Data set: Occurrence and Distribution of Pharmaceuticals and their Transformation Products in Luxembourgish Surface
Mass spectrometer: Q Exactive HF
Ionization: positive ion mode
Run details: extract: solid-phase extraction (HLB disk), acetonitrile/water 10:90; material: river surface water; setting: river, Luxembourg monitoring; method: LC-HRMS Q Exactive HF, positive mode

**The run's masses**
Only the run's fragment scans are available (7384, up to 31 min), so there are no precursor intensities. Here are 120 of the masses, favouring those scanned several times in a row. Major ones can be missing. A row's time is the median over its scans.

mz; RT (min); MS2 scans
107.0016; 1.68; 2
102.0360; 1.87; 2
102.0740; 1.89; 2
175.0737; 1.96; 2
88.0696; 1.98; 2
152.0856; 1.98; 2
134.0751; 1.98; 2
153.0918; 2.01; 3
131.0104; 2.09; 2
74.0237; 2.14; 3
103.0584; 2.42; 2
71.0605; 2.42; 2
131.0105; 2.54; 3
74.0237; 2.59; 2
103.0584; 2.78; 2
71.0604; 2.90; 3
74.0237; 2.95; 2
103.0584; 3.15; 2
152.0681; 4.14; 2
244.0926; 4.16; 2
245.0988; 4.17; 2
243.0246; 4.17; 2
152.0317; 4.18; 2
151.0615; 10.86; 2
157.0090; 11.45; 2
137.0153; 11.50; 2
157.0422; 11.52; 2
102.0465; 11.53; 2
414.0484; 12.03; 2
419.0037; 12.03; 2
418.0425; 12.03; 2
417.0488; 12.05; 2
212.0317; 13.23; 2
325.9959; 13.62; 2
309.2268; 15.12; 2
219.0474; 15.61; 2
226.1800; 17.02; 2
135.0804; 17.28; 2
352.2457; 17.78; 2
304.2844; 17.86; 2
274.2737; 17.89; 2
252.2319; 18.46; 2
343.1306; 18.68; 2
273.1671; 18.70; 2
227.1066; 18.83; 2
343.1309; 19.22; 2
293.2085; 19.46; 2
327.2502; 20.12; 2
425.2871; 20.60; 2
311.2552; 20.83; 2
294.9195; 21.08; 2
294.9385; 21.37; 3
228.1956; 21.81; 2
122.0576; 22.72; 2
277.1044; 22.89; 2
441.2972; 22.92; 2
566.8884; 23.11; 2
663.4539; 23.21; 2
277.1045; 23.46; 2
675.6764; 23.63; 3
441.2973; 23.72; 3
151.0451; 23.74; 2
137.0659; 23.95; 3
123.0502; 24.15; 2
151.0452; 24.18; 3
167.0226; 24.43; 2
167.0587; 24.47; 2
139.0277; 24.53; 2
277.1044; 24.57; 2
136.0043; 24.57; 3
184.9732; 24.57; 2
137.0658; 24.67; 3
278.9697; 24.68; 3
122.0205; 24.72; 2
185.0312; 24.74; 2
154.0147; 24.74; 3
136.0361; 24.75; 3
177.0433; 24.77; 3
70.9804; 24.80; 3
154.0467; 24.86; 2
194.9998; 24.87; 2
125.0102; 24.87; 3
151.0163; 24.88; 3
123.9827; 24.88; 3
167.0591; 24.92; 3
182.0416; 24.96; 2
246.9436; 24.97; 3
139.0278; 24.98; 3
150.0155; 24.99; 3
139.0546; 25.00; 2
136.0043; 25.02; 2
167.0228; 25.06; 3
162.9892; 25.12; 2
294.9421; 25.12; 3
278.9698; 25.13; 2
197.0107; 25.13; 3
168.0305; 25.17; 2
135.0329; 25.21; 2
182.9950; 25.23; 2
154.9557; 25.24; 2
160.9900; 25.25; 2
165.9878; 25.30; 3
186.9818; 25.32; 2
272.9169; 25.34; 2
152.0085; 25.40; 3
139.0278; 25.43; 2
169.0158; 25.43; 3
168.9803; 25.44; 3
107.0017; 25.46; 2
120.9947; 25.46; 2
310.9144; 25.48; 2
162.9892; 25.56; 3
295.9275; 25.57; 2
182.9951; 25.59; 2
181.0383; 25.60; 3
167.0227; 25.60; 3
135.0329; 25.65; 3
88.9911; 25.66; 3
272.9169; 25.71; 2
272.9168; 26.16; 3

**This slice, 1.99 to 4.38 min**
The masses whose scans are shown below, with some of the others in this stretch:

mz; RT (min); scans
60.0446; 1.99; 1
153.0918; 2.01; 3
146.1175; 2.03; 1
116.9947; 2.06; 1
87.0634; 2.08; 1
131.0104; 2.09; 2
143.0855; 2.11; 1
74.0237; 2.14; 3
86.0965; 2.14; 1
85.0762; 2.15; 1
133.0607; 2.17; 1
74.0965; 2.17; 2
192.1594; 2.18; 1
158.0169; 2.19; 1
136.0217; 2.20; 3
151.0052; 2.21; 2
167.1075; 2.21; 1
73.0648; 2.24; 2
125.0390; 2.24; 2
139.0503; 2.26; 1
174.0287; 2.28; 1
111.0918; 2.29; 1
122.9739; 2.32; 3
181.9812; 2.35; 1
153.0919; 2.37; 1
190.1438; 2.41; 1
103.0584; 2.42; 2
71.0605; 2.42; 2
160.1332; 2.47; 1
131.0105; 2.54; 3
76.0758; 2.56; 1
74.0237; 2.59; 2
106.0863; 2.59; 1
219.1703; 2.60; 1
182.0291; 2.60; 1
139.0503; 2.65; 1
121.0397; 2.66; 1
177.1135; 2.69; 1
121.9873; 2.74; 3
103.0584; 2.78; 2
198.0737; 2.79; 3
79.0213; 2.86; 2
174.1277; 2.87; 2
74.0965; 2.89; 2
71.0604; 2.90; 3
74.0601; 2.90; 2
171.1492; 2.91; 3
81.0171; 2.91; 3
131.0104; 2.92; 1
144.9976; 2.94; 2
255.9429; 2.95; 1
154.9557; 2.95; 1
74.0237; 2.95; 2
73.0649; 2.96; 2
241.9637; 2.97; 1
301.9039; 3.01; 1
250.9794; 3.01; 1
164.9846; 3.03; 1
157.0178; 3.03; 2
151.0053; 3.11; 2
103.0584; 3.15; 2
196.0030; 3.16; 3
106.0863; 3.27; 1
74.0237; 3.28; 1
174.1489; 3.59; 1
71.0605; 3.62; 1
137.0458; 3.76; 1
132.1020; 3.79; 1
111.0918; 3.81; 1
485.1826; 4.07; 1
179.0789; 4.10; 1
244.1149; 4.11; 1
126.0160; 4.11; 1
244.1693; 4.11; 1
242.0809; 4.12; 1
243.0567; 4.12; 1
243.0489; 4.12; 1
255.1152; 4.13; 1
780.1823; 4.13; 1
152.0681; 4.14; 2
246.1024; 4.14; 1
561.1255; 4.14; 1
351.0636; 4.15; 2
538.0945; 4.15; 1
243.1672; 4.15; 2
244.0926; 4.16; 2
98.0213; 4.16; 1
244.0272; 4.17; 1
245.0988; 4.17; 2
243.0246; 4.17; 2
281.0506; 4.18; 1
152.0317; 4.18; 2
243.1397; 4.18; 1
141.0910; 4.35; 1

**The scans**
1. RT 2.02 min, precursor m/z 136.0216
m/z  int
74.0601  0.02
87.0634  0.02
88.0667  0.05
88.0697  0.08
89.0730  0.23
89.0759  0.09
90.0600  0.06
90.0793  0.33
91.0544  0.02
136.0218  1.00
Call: Ion formula probably C7H6NS+. This spectrum alone may not be enough to confirm it.

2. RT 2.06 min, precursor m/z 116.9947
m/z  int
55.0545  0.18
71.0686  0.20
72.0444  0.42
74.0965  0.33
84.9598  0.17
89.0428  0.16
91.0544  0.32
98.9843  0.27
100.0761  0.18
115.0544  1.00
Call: Losses from the precursor: H2O to 98.9843. No confident formula. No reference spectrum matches.

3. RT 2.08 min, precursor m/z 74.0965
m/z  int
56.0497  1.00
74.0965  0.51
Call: Composition C4H12N+; not identified further. Some main peaks are unassigned, so the spectrum may be mixed.

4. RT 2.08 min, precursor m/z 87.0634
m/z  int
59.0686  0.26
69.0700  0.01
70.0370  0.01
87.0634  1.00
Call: Composition C4H8NO+; not identified further. What was isolated is the M+1 isotope of that ion.

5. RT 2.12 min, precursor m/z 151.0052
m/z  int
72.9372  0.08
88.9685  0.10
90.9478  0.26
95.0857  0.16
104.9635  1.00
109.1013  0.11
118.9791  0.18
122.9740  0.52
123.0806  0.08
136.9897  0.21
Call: Likely inorganic or metal-containing ion. (p = 0.80)

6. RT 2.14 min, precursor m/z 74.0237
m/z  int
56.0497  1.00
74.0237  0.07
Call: Ion formula probably C2H4NO2+. Possibly formed in the source.

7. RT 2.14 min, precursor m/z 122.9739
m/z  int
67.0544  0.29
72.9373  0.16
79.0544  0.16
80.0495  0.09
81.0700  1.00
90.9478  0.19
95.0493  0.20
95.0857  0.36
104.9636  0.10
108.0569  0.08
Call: Losses from the precursor: CH4O to 90.9478. No confident formula. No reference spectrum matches.

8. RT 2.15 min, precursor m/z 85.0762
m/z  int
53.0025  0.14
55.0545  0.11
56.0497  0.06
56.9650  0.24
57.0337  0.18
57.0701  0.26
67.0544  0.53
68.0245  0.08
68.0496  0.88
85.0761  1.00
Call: Likely formula C4H8N2 ([M+H]+, ion C4H9N2+).

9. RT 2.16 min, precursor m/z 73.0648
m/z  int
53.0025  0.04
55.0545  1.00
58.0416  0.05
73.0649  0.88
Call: Likely formula C4H8O ([M+H]+, ion C4H9O+). (p = 0.95). Likely class: Organooxygen compounds.
Chance of each structure for C4H8O [M+H]+:
- Butanone, CCC(C)=O 47%
- 2-methylpropanal, CC(C)C=O 11%
- other 42%
Peaks:
- 73.0649 C4H9O+ (precursor)
- 55.0545 C4H7+

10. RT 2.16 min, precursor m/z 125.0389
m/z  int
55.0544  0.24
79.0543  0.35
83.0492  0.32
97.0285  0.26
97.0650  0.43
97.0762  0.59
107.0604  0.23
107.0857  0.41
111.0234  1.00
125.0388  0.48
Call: No confident formula. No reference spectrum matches.

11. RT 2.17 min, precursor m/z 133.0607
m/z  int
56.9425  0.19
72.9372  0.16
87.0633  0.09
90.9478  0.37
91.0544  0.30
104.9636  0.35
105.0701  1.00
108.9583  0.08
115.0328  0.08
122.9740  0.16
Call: No confident formula. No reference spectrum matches.

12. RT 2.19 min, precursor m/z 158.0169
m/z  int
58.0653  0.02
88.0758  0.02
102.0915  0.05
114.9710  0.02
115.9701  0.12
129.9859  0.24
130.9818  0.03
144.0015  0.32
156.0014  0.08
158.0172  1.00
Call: Likely metal adduct ion. (p = 0.65)

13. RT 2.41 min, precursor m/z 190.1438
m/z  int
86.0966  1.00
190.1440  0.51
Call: Likely formula C9H19NO3 ([M+H]+, ion C9H20NO3+). (p = 0.72). Likely class: Carboxylic acids and derivatives.
Chance of each structure for C9H19NO3 [M+H]+:
- CC(C)CC(NC(C)CO)C(=O)O 10%
- CCC(C)C(NC(C)CO)C(=O)O 9%
- other 81%
Peaks:
- 190.1440 C9H20NO3+ (precursor)
- 86.0966 C5H12N+

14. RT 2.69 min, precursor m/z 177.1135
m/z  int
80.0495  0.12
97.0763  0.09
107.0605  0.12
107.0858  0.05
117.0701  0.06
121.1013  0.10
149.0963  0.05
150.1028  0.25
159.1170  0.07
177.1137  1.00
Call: Likely formula C9H12N4 ([M+H]+, ion C9H13N4+). (p = 0.80).
Chance of each structure for C9H12N4 [M+H]+:
- 2-[bis(1-cyanoethyl)amino]propanenitrile, CC(C#N)N(C(C)C#N)C(C)C#N 37%
- other 63%
Peaks:
- 177.1137 C9H13N4+ (precursor)
- 150.1028 C8H12N3+
- 107.0605 C6H7N2+
- 97.0763 C5H9N2+
- 80.0495 C5H6N+

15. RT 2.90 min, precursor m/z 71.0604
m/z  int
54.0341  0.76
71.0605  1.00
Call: Tentatively Aminopropionitrile, N#CCCN or a related isomer (C3H6N2, [M+H]+). (p = 0.51). Likely class: Organonitrogen compounds.
Chance of each structure for C3H6N2 [M+H]+:
- Aminopropionitrile, N#CCCN 47%
- other 53%
Peaks:
- 71.0605 C3H7N2+ (precursor)
- 54.0341 C3H4N+

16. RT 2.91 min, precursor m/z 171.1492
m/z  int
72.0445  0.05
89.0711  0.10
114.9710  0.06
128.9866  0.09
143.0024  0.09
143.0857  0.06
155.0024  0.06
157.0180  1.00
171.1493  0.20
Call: Ion formula probably C9H19N2O+. Some main peaks are unassigned, so the spectrum may be mixed.

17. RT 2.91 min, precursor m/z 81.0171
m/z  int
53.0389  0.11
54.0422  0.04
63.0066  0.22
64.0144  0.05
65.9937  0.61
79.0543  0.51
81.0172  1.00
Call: Losses from the precursor: H2O to 63.0066. No confident formula. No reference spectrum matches.

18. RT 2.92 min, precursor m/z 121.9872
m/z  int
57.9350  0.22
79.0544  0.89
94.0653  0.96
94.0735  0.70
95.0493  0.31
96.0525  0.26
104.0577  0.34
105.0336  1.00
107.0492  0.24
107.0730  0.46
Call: No confident formula. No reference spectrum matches.

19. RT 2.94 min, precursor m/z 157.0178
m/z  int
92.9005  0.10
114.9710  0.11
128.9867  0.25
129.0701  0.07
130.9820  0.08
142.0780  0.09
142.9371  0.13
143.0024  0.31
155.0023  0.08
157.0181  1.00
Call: Losses from the precursor: C2H4 to 128.9867, C3H6 to 114.9710. No confident formula. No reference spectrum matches.

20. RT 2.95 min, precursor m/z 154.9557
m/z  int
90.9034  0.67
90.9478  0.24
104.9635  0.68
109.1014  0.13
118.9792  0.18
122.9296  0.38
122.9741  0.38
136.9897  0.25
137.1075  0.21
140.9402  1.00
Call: Probably not a sample metabolite as such: iron adduct ion, FeC2H8O2Cl+. (p = 0.97)

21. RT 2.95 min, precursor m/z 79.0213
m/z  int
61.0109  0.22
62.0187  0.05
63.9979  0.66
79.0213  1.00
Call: C2H6OS, seen as [M+H]+; assigned to Dimethyl sulfoxide, C[S+](C)[O-]. (p = 0.90).
Chance of each structure for C2H6OS [M+H]+:
- Dimethyl sulfoxide, C[S+](C)[O-] 90%
- other 10%
Peaks:
- 79.0213 C2H7OS+ (precursor)
- 61.0109 C2H5S+

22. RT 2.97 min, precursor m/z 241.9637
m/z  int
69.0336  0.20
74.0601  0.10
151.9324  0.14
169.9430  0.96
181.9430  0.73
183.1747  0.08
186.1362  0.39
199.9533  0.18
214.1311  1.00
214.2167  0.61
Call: Losses from the precursor: C2H2O to 199.9533, C2H4O2 to 181.9430. No confident formula. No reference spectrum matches.

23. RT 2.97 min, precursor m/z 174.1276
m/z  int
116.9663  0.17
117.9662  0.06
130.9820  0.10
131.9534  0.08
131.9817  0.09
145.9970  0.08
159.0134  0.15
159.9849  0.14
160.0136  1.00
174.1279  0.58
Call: Ion formula probably C12H16N+. This spectrum alone may not be enough to confirm it. Some main peaks are unassigned, so the spectrum may be mixed.

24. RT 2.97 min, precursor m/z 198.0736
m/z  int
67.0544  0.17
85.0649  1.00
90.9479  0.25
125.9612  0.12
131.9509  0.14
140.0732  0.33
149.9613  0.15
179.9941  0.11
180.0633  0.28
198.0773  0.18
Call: Ion formula probably C9H12NO4+.

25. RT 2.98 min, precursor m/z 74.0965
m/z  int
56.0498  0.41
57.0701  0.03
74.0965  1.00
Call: Ion formula probably C4H12N+.

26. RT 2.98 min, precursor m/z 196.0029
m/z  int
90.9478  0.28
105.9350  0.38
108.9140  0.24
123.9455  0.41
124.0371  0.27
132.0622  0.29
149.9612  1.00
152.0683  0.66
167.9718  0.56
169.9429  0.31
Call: Probably not a sample metabolite as such: iron adduct ion, FeC4H12O5+. (p = 0.97)

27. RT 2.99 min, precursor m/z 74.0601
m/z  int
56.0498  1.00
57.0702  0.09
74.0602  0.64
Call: Likely formula C3H7NO ([M+H]+, ion C3H8NO+). (p = 0.92).
Chance of each structure for C3H7NO [M+H]+:
- Aminoacetone, CC(=O)CN 51%
- other 49%
Peaks:
- 74.0602 C3H8NO+ (precursor)
- 56.0498 C3H6N+

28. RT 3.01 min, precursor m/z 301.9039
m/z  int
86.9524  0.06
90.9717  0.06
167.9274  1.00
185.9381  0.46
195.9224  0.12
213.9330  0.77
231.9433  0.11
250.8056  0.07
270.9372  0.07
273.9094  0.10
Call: Likely inorganic or metal-containing ion. (p = 0.80)

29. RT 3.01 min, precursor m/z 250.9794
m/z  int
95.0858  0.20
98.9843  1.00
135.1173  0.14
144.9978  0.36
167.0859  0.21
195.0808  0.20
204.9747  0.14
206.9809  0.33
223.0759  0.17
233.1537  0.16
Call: Losses from the precursor: CH2O2 to 204.9747. No confident formula. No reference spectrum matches.

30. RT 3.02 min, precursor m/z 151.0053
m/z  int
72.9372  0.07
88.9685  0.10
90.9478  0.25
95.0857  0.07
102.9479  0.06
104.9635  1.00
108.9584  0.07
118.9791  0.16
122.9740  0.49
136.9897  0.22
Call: Likely inorganic or metal-containing ion. (p = 0.80)

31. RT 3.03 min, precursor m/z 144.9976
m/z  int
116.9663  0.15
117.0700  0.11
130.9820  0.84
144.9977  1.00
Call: Likely inorganic or metal-containing ion. (p = 0.80)

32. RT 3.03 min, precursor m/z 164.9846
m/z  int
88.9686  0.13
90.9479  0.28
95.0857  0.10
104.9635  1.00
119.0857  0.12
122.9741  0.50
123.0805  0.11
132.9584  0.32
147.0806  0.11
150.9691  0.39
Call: Probably not a sample metabolite as such: iron adduct ion, FeC3H9O4+. (p = 0.97)

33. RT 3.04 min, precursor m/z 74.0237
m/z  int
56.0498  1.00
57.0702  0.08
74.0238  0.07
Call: Ion formula probably C2H4NO2+. Possibly formed in the source.

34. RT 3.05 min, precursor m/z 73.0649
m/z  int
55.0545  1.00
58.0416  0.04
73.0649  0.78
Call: Likely formula C4H8O ([M+H]+, ion C4H9O+). (p = 0.95). Likely class: Organooxygen compounds.
Chance of each structure for C4H8O [M+H]+:
- Butanone, CCC(C)=O 47%
- 2-methylpropanal, CC(C)C=O 11%
- other 42%
Peaks:
- 73.0649 C4H9O+ (precursor)
- 55.0545 C4H7+

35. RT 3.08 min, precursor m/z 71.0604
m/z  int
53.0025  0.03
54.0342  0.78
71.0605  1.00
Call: Tentatively Aminopropionitrile, N#CCCN or a related isomer (C3H6N2, [M+H]+). (p = 0.51). Likely class: Organonitrogen compounds.
Chance of each structure for C3H6N2 [M+H]+:
- Aminopropionitrile, N#CCCN 47%
- other 53%
Peaks:
- 71.0605 C3H7N2+ (precursor)
- 54.0342 C3H4N+

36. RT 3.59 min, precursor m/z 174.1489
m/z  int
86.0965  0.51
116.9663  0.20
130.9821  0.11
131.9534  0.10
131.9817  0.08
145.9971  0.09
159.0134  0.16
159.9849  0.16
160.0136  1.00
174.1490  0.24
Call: Likely formula C9H19NO2 ([M+H]+, ion C9H20NO2+). Some main peaks are unassigned, so the spectrum may be mixed.

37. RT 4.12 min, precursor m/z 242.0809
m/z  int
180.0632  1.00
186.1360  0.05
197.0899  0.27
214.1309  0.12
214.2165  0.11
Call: Tentative formulas, best first: C7H17NO6P+ 0.10. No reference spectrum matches.

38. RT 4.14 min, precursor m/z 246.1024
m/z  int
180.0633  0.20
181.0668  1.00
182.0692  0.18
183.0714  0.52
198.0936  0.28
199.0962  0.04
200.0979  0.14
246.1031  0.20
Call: Losses from the precursor: CH2O2 to 200.0979. No confident formula. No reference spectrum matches.

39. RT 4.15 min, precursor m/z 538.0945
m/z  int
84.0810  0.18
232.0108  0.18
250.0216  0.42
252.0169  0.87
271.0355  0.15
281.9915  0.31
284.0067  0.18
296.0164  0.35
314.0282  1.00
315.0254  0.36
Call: Small ions: 84.0810 C5H10N+. Possible markers: 84.0810 (lysine or pipecolate immonium). No confident formula. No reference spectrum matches.

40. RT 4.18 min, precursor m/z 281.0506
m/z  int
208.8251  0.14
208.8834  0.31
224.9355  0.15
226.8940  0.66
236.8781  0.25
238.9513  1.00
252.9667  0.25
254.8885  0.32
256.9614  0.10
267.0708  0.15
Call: Ion formula probably C8H13F3KN2O3+. Another ion of the same compound would help confirm this. Some main peaks are unassigned, so the spectrum may be mixed.

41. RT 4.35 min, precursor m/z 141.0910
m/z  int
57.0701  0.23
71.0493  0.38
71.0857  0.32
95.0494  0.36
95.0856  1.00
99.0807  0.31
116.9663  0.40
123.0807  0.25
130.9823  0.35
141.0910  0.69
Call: Likely formula C8H12O2 ([M+H]+, ion C8H13O2+). (p = 0.87).
Peaks:
- 141.0910 C8H13O2+ (precursor)
- 123.0807 C8H11O+
- 99.0807 C6H11O+
- 95.0856 C7H11+
- 95.0494 C6H7O+
- 71.0857 C5H11+
- 71.0493 C4H7O+
- 57.0701 C4H9+

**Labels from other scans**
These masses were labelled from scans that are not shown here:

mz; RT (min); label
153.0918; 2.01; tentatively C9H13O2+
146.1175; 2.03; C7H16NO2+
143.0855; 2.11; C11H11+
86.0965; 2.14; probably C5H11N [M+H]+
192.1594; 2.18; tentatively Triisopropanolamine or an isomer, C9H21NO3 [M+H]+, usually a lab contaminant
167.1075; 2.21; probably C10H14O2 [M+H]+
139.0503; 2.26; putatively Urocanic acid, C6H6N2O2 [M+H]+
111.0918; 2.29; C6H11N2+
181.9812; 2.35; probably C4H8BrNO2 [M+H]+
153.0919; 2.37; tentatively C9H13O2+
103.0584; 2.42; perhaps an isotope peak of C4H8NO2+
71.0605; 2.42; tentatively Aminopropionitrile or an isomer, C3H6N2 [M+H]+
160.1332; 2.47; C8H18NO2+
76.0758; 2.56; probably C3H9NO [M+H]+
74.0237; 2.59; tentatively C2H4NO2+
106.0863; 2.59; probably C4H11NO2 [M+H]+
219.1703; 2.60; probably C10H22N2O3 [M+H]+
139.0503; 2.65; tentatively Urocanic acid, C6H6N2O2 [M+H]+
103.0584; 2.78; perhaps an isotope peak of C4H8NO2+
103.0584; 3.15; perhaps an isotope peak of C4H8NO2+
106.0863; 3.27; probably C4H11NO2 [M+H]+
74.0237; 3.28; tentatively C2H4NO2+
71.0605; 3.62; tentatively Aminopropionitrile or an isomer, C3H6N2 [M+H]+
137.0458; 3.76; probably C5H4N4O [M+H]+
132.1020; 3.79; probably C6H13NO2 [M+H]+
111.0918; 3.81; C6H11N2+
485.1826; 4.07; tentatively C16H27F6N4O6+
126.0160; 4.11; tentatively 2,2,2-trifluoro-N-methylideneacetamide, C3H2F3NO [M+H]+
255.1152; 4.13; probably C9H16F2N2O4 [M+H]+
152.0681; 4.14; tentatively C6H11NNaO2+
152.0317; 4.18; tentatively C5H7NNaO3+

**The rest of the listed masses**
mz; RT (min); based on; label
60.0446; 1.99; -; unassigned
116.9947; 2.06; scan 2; unassigned
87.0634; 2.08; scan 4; perhaps an isotope peak of C4H8NO+
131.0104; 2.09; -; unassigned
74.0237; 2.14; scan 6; tentatively C2H4NO2+
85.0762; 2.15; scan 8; probably C4H8N2 [M+H]+
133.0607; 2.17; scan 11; unassigned
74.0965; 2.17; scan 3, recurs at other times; probably C4H12N+ (the spectrum may be mixed) (perhaps background, or a peak's tail)
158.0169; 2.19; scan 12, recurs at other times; probably a metal adduct ion (perhaps background, or a peak's tail)
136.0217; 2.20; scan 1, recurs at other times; tentatively C7H6NS+ (perhaps background, or a peak's tail)
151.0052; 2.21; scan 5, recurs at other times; probably an inorganic or metal-containing ion (perhaps background, or a peak's tail)
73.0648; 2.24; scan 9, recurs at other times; probably C4H8O [M+H]+ (perhaps background, or a peak's tail)
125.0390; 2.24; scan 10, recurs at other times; unassigned (perhaps background, or a peak's tail)
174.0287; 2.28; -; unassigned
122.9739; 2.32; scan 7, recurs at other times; unassigned (perhaps background, or a peak's tail)
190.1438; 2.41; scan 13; probably C9H19NO3 [M+H]+
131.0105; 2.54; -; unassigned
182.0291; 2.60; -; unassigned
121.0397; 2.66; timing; probably [M+H-H2O]+ of the molecule that gives 139.0503 (tentatively Urocanic acid)
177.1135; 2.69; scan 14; probably C9H12N4 [M+H]+
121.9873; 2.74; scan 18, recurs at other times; unassigned (perhaps background, or a peak's tail)
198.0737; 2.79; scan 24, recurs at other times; tentatively C9H12NO4+ (perhaps background, or a peak's tail)
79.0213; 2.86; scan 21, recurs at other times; Dimethyl sulfoxide, C2H6OS [M+H]+, usually a lab contaminant (perhaps background, or a peak's tail)
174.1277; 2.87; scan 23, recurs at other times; tentatively C12H16N+ (the spectrum may be mixed) (perhaps background, or a peak's tail)
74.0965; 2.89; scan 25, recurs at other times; tentatively C4H12N+ (perhaps background, or a peak's tail)
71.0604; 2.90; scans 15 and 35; tentatively Aminopropionitrile or an isomer, C3H6N2 [M+H]+
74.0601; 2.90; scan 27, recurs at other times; probably C3H7NO [M+H]+ (perhaps background, or a peak's tail)
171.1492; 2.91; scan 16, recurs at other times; tentatively C9H19N2O+ (the spectrum may be mixed) (perhaps background, or a peak's tail)
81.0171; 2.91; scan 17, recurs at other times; unassigned (perhaps background, or a peak's tail)
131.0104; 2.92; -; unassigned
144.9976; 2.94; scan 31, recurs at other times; probably an inorganic or metal-containing ion (perhaps background, or a peak's tail)
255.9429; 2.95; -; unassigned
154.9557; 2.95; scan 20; probably an iron adduct ion
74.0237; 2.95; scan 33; tentatively C2H4NO2+
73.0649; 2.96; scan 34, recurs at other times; probably C4H8O [M+H]+ (perhaps background, or a peak's tail)
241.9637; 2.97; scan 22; unassigned
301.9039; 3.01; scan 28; probably an inorganic or metal-containing ion
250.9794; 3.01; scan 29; unassigned
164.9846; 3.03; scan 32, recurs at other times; probably an iron adduct ion (perhaps background, or a peak's tail)
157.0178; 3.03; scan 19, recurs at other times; unassigned (perhaps background, or a peak's tail)
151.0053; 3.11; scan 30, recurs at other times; probably an inorganic or metal-containing ion (perhaps background, or a peak's tail)
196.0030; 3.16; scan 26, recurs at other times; probably an iron adduct ion (perhaps background, or a peak's tail)
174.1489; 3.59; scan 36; probably C9H19NO2 [M+H]+ (the spectrum may be mixed)
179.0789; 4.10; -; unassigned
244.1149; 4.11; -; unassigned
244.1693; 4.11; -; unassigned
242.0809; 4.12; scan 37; unassigned
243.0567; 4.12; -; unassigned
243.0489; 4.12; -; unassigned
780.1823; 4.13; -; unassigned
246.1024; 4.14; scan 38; unassigned
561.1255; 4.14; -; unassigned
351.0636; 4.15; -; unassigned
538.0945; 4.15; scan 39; unassigned
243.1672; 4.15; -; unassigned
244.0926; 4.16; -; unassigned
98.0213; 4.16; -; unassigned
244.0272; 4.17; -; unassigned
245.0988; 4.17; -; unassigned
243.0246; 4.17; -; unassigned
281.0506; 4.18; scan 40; tentatively C8H13F3KN2O3+ (the spectrum may be mixed)
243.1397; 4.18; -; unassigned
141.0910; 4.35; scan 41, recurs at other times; probably C8H12O2 [M+H]+ (perhaps background, or a peak's tail)

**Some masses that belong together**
- At 2.65 min, 2 masses probably come from one molecule, tentatively Urocanic acid (C6H6N2O2): 139.0503 [M+H]+ and 121.0397 [M+H-H2O]+.